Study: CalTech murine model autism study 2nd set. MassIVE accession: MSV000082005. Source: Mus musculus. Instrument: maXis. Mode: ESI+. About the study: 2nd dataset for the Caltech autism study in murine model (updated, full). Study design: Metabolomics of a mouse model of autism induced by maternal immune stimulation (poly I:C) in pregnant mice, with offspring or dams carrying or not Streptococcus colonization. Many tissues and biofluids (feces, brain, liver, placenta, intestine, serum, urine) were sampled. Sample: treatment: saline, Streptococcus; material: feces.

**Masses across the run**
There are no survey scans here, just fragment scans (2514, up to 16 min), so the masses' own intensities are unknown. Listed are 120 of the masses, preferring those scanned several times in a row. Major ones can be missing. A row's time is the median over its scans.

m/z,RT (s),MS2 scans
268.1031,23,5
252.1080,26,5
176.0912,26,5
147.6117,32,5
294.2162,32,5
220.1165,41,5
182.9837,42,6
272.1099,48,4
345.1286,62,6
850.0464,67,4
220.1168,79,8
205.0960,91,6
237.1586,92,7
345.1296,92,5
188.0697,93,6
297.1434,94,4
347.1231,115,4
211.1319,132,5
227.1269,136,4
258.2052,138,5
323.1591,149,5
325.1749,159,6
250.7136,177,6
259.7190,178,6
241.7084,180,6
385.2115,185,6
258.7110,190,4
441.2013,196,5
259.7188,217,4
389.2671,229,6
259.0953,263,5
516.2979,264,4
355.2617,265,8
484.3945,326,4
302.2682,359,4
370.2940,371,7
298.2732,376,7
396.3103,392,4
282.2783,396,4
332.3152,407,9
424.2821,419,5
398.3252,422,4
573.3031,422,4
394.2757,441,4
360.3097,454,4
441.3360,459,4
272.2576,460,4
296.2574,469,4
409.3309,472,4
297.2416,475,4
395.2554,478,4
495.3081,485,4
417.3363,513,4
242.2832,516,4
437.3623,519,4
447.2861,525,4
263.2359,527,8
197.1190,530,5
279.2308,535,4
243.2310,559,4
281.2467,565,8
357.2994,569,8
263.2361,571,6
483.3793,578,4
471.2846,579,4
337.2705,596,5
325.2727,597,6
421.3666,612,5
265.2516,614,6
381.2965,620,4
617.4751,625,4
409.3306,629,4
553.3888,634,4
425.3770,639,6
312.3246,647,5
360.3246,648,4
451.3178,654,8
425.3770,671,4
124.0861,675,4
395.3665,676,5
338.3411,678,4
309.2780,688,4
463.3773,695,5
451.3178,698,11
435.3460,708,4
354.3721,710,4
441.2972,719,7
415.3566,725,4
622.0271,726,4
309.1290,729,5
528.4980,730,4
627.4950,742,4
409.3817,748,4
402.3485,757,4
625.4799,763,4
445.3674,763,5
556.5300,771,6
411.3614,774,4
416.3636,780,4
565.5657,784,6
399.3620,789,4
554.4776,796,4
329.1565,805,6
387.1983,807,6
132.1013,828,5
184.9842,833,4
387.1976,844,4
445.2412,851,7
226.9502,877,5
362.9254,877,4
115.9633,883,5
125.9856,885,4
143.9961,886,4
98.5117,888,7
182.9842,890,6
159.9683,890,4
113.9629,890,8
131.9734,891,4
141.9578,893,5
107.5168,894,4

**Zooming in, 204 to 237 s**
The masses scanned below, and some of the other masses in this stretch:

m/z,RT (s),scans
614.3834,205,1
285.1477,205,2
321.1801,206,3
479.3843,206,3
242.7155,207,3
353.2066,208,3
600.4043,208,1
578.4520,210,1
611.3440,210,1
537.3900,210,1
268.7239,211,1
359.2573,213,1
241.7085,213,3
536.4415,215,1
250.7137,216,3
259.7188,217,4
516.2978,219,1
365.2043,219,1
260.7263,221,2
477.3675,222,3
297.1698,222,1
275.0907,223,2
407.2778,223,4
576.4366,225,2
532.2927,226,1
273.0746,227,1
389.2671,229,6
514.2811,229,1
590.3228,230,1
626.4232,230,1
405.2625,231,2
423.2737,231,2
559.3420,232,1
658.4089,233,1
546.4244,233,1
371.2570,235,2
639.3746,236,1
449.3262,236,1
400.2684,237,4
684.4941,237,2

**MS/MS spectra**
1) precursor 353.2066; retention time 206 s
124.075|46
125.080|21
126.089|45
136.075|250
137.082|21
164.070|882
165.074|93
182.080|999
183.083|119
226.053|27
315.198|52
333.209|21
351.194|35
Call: Ion formula probably C18H29N2O5+.
Peak formulas, by exact mass:
124.075 C7H10NO+
136.075 C8H10NO+
164.070 C9H10NO2+
182.080 C9H12NO3+

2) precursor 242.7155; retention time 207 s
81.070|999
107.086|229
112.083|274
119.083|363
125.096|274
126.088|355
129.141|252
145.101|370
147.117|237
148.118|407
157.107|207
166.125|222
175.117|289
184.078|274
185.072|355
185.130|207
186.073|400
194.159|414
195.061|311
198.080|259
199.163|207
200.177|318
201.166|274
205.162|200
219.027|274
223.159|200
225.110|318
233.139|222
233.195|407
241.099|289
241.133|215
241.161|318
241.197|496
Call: No confident formula. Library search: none.

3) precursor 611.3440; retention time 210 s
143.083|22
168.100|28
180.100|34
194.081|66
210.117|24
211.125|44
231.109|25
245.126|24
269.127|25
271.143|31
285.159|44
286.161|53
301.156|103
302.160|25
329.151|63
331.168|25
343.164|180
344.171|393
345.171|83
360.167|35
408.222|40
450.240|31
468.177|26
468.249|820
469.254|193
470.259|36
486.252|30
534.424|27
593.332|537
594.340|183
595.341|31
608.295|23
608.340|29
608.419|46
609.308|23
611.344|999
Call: C33H47N4O7+; most likely C33H46N4O7 as [M+H]+. No structure assigned. Class: Tetrapyrroles and derivatives.
Peak formulas, by exact mass:
180.100 C10H14NO2+
194.081 C10H12NO3+
285.159 C17H21N2O2+
286.161 C9H24N3O7+
329.151 C23H21O2+
343.164 C19H23N2O4+
344.171 C19H24N2O4+•
345.171 C23H23NO2+•
468.249 C31H34NO3+
593.332 C33H45N4O6+ (H2O lost)
594.340 C33H46N4O6+•
611.344 precursor
Ranked candidates for C33H46N4O7 [M+H]+:
CCC1C(C=C2NC(Cc3[nH]c(CC4NC(=O)C(C(C)O)=C4C)c(C)c3CCC(=O)O)=C(CCC(=O)O)C2C)NC(=O)C1C: 6%
CC=C1C(O)NC(Cc2[nH]c(C=c3[nH]c(=C(O)C4NC(=O)C(C)C4CC)c(C)c3CCC(=O)O)c(CCC(=O)O)c2C)C1C: 6%
something else: 88%

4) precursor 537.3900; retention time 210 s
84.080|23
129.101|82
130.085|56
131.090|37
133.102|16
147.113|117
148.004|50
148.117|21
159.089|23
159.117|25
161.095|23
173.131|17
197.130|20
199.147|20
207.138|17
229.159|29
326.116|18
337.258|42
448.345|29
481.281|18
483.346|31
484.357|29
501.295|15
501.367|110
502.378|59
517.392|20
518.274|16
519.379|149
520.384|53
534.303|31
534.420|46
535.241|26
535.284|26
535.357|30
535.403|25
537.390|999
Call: The ion is C30H53N2O6+. Class: Steroids and steroid derivatives.
Peak formulas, by exact mass:
84.080 C5H10N+
129.101 C6H13N2O+
130.085 C6H12NO2+
147.113 C6H15N2O2+
161.095 C11H13O+
173.131 C13H17+
199.147 C15H19+
207.138 C13H19O2+
337.258 C17H37O6+
448.345 C30H44N2O+•
501.367 C30H49N2O4+ (2 H2O lost)
519.379 C30H51N2O5+ (H2O lost)
537.390 precursor

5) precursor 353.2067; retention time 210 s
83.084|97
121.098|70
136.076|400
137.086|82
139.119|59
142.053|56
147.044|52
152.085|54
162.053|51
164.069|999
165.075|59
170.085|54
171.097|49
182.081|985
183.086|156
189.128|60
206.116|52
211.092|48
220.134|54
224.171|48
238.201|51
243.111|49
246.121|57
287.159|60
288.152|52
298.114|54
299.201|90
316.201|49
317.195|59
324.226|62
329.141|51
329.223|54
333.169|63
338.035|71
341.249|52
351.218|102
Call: Ion formula probably C18H29N2O5+. A better scan would help confirm this.
Peak formulas, by exact mass:
83.084 C6H11+
136.076 C8H10NO+
164.069 C9H10NO2+
182.081 C9H12NO3+
206.116 C12H16NO2+
287.159 C13H23N2O5+ (C5H6 lost)

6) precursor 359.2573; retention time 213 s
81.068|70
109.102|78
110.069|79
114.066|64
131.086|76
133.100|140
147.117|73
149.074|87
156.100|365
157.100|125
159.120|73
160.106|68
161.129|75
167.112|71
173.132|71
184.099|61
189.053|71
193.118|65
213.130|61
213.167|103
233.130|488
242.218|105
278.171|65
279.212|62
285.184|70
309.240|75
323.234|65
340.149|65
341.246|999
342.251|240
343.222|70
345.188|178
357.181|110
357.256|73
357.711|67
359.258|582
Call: C23H35O3+; most likely C23H34O3 as [M+H]+. No structure assigned.

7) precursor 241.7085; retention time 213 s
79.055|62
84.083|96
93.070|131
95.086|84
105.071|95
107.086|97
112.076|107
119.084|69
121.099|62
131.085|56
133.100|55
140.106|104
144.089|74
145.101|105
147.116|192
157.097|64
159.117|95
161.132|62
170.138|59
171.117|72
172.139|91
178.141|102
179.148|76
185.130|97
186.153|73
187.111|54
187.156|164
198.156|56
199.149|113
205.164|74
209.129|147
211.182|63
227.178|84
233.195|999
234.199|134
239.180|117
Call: No confident formula. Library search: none.

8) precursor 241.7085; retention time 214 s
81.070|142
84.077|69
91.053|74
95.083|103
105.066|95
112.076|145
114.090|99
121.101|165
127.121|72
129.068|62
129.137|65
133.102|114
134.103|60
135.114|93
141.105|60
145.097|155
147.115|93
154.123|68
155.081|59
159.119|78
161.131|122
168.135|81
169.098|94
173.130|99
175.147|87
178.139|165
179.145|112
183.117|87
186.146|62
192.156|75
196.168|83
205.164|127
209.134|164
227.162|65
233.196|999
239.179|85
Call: No confident formula. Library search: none.

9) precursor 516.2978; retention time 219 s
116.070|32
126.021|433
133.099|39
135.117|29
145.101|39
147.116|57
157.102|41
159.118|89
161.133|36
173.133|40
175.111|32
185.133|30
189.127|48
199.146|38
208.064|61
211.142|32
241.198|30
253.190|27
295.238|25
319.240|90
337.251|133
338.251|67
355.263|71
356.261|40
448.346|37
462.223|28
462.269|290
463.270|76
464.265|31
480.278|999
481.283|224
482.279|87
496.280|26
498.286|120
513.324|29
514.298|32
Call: Formula C26H45NO7S, ion [M+H]+. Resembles taurohyocholic acid (CC(CCC(=O)NCCS(=O)(=O)O)C1CCC2C3C(O)C(O)C4CC(O)CCC4(C)C3CCC12C) but not peak for peak; possibly an isomer. Alternative with the same formula: Taurocholic acid (CC(CCC(O)=NCCS(=O)(=O)O)C1CCC2C3C(O)CC4CC(O)CCC4(C)C3CC(O)C12C). Compound class: Lipids and lipid-like molecules > Steroids and steroid derivatives.
Peak formulas, by exact mass:
126.021 C2H8NO3S+
319.240 C24H31+
337.251 C24H33O+
355.263 C24H35O2+
356.261 C20H38NO2S+
464.265 C22H42NO7S+ (C4H4 lost)
480.278 C26H42NO5S+ (2 H2O lost)
498.286 C26H44NO6S+ (H2O lost)

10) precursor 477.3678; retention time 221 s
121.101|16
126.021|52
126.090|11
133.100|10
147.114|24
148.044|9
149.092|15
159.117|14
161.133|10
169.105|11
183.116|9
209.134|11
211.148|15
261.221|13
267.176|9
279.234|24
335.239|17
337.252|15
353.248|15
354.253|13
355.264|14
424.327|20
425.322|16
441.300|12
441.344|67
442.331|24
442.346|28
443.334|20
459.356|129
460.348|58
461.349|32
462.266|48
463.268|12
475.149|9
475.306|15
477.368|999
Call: The ion is C28H49N2O4+.
Peak formulas, by exact mass:
121.101 C9H13+
126.090 C7H12NO+
133.100 C10H13+
149.092 C5H13N2O3+
159.117 C12H15+
183.116 C14H15+
211.148 C16H19+
424.327 C24H44N2O4+•
441.344 C28H45N2O2+ (2 H2O lost)
442.331 C28H44NO3+ (H2O + NH3 lost)
459.356 C28H47N2O3+ (H2O lost)
461.349 C28H47NO4+•
477.368 precursor

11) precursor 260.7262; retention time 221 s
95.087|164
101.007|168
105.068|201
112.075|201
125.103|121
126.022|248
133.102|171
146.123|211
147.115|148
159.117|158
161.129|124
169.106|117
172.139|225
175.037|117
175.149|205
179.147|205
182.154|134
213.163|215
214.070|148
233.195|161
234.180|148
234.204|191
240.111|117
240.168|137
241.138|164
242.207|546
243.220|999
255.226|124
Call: No confident formula. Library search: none.

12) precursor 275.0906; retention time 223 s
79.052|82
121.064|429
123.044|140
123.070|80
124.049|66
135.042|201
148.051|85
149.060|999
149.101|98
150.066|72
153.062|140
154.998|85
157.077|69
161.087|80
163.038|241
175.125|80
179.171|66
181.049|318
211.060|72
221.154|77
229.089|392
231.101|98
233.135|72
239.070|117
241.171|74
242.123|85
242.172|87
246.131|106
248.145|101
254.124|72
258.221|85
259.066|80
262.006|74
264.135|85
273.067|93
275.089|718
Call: The ion is C15H15O5+.
Peak formulas, by exact mass:
121.064 C8H9O+
123.044 C7H7O2+
149.060 C9H9O2+
163.038 C9H7O3+
181.049 C9H9O4+ (C6H6O lost)
211.060 C10H11O5+ (C5H4 lost)
231.101 C14H15O3+ (CO2 lost)
239.070 C15H11O3+ (2 H2O lost)
275.089 precursor
Ranked candidates for C15H14O5 [M+H]+:
Luteoliflavan, Oc1cc(O)c2c(c1)OC(c1ccc(O)c(O)c1)CC2: 21%
2-(3,5-dihydroxyphenyl)-3,4-dihydro-2H-chromene-5,7-diol, Oc1cc(O)cc(C2CCc3c(O)cc(O)cc3O2)c1: 6%
something else: 73%

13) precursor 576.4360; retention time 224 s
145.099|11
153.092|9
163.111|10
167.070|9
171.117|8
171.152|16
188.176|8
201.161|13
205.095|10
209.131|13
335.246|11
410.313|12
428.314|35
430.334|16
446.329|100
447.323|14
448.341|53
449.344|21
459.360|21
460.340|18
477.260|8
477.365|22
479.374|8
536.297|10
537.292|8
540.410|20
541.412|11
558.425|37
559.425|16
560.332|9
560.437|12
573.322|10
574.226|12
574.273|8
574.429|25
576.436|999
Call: Precursor loses H2O to 558.425. Candidate ion formulas, none certain: C33H58N3O5+, score 0.63. If right, neutral C33H57N3O5, [M+H]+. If C33H58N3O5+: fragments: 558.425 C33H56N3O4+, 477.365 C28H49N2O4+, 460.340 C28H46NO4+, 448.341 C27H46NO4+, 447.323 C31H43O2+, 428.314 C27H42NO3+, 209.131 C16H17+, 205.095 C11H13N2O2+, 188.176 C9H22N3O+, 167.070 C9H11O3+, 163.111 C11H15O+. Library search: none.

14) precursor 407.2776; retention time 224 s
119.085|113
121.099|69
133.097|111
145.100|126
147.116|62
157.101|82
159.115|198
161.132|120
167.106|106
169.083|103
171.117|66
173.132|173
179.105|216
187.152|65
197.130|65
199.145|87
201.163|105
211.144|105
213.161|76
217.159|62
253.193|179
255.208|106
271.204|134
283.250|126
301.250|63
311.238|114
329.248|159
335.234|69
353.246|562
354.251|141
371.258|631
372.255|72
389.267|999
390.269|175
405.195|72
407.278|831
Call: Likely 3-alpha-7-beta-12-keto, CC(CCC(=O)O)C1CCC2C3C(O)CC4CC(O)CCC4(C)C3CC(=O)C12C or a close isomer (C24H38O5, [M+H]+). Class: Steroids and steroid derivatives.
Peak formulas, by exact mass:
119.085 C9H11+
145.100 C11H13+
147.116 C11H15+
157.101 C12H13+
161.132 C12H17+
167.106 C10H15O2+
173.132 C13H17+
179.105 C11H15O2+
201.163 C15H21+
271.204 C19H27O+
301.250 C21H33O+
335.234 C24H31O+
353.246 C24H33O2+ (3 H2O lost)
389.267 C24H37O4+ (H2O lost)
407.278 precursor
Ranked candidates for C24H38O5 [M+H]+:
3-alpha-7-beta-12-keto, CC(CCC(=O)O)C1CCC2C3C(O)CC4CC(O)CCC4(C)C3CC(=O)C12C: 11%
CC(CCC(=O)O)C1CCC2C3C(=O)CC4CC(O)CCC4(C)C3C(O)CC12C: 9%
3alpha,12beta-Dihydroxy-11-oxo-5beta-cholan-24-oic Acid, CC(CCC(=O)O)C1CCC2C3CCC4CC(O)CCC4(C)C3C(=O)C(O)C12C: 8%
CC(CCC(=O)O)C1CC(=O)C2C3CCC4CC(O)CCC4(C)C3CC(O)C12C: 3%
something else: 69%

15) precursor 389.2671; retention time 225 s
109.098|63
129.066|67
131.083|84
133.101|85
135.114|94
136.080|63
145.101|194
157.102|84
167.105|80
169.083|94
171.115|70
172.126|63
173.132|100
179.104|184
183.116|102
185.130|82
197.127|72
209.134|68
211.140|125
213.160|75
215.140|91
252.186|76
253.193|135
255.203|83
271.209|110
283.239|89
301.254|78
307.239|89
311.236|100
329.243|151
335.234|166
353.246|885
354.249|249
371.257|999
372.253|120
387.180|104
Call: Precursor loses 2 H2O to 353.246, 3 H2O to 335.234. Candidate ion formulas, none certain: C24H37O4+, score 0.95. If C24H37O4+: fragments: 371.257 C24H35O3+, 353.246 C24H33O2+, 335.234 C24H31O+, 311.236 C22H31O+, 307.239 C23H31+, 253.193 C19H25+, 183.116 C14H15+, 173.132 C13H17+, 145.101 C11H13+, 133.101 C10H13+. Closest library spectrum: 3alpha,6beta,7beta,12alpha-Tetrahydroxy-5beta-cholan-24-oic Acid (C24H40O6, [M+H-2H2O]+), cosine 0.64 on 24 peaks; too weak to name it.

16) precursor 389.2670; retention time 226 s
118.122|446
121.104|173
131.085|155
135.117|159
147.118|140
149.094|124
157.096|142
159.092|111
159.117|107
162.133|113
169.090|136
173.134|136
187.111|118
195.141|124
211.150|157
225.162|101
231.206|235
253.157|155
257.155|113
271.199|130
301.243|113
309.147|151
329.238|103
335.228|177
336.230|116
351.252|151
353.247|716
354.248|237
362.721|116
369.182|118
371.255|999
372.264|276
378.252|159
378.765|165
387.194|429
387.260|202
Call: The ion is C24H37O4+.

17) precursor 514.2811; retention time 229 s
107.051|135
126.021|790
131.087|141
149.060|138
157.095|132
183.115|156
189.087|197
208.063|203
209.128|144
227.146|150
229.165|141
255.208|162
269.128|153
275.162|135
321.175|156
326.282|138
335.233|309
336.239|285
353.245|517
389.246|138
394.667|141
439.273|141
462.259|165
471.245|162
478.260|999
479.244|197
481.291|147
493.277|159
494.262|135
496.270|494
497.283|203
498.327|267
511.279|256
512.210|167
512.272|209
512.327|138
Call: The ion is C26H44NO7S+. Class: Steroids and steroid derivatives.
Peak formulas, by exact mass:
107.051 C4H11OS+
126.021 C2H8NO3S+
149.060 C9H9O2+
208.063 C7H14NO4S+
275.162 C17H23O3+
321.175 C18H27NO2S+•
326.282 C23H36N+
353.245 C24H33O2+
439.273 C24H41NO4S+•
478.260 C26H40NO5S+ (2 H2O lost)
479.244 C26H39O6S+ (H2O + NH3 lost)
496.270 C26H42NO6S+ (H2O lost)
Ranked candidates for C26H43NO7S [M+H]+:
7-oxo-taurodeoxycholate, CC(CCC(=O)NCCS(=O)(=O)O)C1CCC2C3C(=O)CC4CC(O)CCC4(C)C3CC(O)C12C: 15%
something else: 85%

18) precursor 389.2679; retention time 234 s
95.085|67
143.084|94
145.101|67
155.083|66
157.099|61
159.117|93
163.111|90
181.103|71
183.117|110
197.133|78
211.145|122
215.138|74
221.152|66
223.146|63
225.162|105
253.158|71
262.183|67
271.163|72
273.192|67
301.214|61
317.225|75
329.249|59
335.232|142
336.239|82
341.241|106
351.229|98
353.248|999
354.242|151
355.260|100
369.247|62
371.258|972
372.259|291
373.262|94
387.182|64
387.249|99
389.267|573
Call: The ion is C24H37O4+. A better scan would help confirm this.

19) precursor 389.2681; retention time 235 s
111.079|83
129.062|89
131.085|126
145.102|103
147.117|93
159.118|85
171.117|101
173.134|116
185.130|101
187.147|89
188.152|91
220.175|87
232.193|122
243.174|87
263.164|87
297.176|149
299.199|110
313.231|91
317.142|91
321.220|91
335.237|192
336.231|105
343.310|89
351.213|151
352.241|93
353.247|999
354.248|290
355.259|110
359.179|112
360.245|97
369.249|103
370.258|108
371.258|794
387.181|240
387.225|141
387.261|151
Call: C24H37O4+; most likely C24H36O4 as [M+H]+. No structure assigned.

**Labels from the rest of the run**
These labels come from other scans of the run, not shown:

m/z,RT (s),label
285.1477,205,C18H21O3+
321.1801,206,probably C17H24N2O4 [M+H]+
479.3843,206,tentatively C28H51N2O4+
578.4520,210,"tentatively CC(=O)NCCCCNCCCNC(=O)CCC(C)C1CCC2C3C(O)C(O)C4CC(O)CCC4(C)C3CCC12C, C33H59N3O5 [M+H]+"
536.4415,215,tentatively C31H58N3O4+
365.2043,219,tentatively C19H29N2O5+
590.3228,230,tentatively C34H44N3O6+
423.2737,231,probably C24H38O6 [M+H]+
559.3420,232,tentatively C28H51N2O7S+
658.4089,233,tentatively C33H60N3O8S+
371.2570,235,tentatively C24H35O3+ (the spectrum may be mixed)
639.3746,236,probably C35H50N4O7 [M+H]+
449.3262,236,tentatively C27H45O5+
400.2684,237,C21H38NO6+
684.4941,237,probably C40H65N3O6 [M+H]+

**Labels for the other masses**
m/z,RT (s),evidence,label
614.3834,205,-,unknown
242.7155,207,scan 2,unknown
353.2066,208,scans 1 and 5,tentatively C18H29N2O5+
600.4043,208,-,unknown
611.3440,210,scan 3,probably C33H46N4O7 [M+H]+
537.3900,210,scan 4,C30H53N2O6+
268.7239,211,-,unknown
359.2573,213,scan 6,probably C23H34O3 [M+H]+
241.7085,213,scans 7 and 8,unknown
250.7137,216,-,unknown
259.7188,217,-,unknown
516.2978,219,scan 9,"tentatively taurohyocholic acid or an isomer, C26H45NO7S [M+H]+"
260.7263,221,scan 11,unknown
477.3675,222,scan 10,C28H49N2O4+
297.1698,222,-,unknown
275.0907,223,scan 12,C15H15O5+
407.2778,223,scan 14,"likely 3-alpha-7-beta-12-keto or an isomer, C24H38O5 [M+H]+"
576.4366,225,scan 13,unknown
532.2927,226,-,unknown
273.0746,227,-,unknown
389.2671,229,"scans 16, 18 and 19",probably C24H36O4 [M+H]+
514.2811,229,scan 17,C26H44NO7S+
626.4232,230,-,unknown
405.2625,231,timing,probably [M+H-H2O]+ of the molecule that gives 423.2737 (C24H38O6)
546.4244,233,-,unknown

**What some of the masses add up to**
- At 231 s, 2 masses probably come from one molecule, C24H38O6: 423.2737 [M+H]+ and 405.2625 [M+H-H2O]+.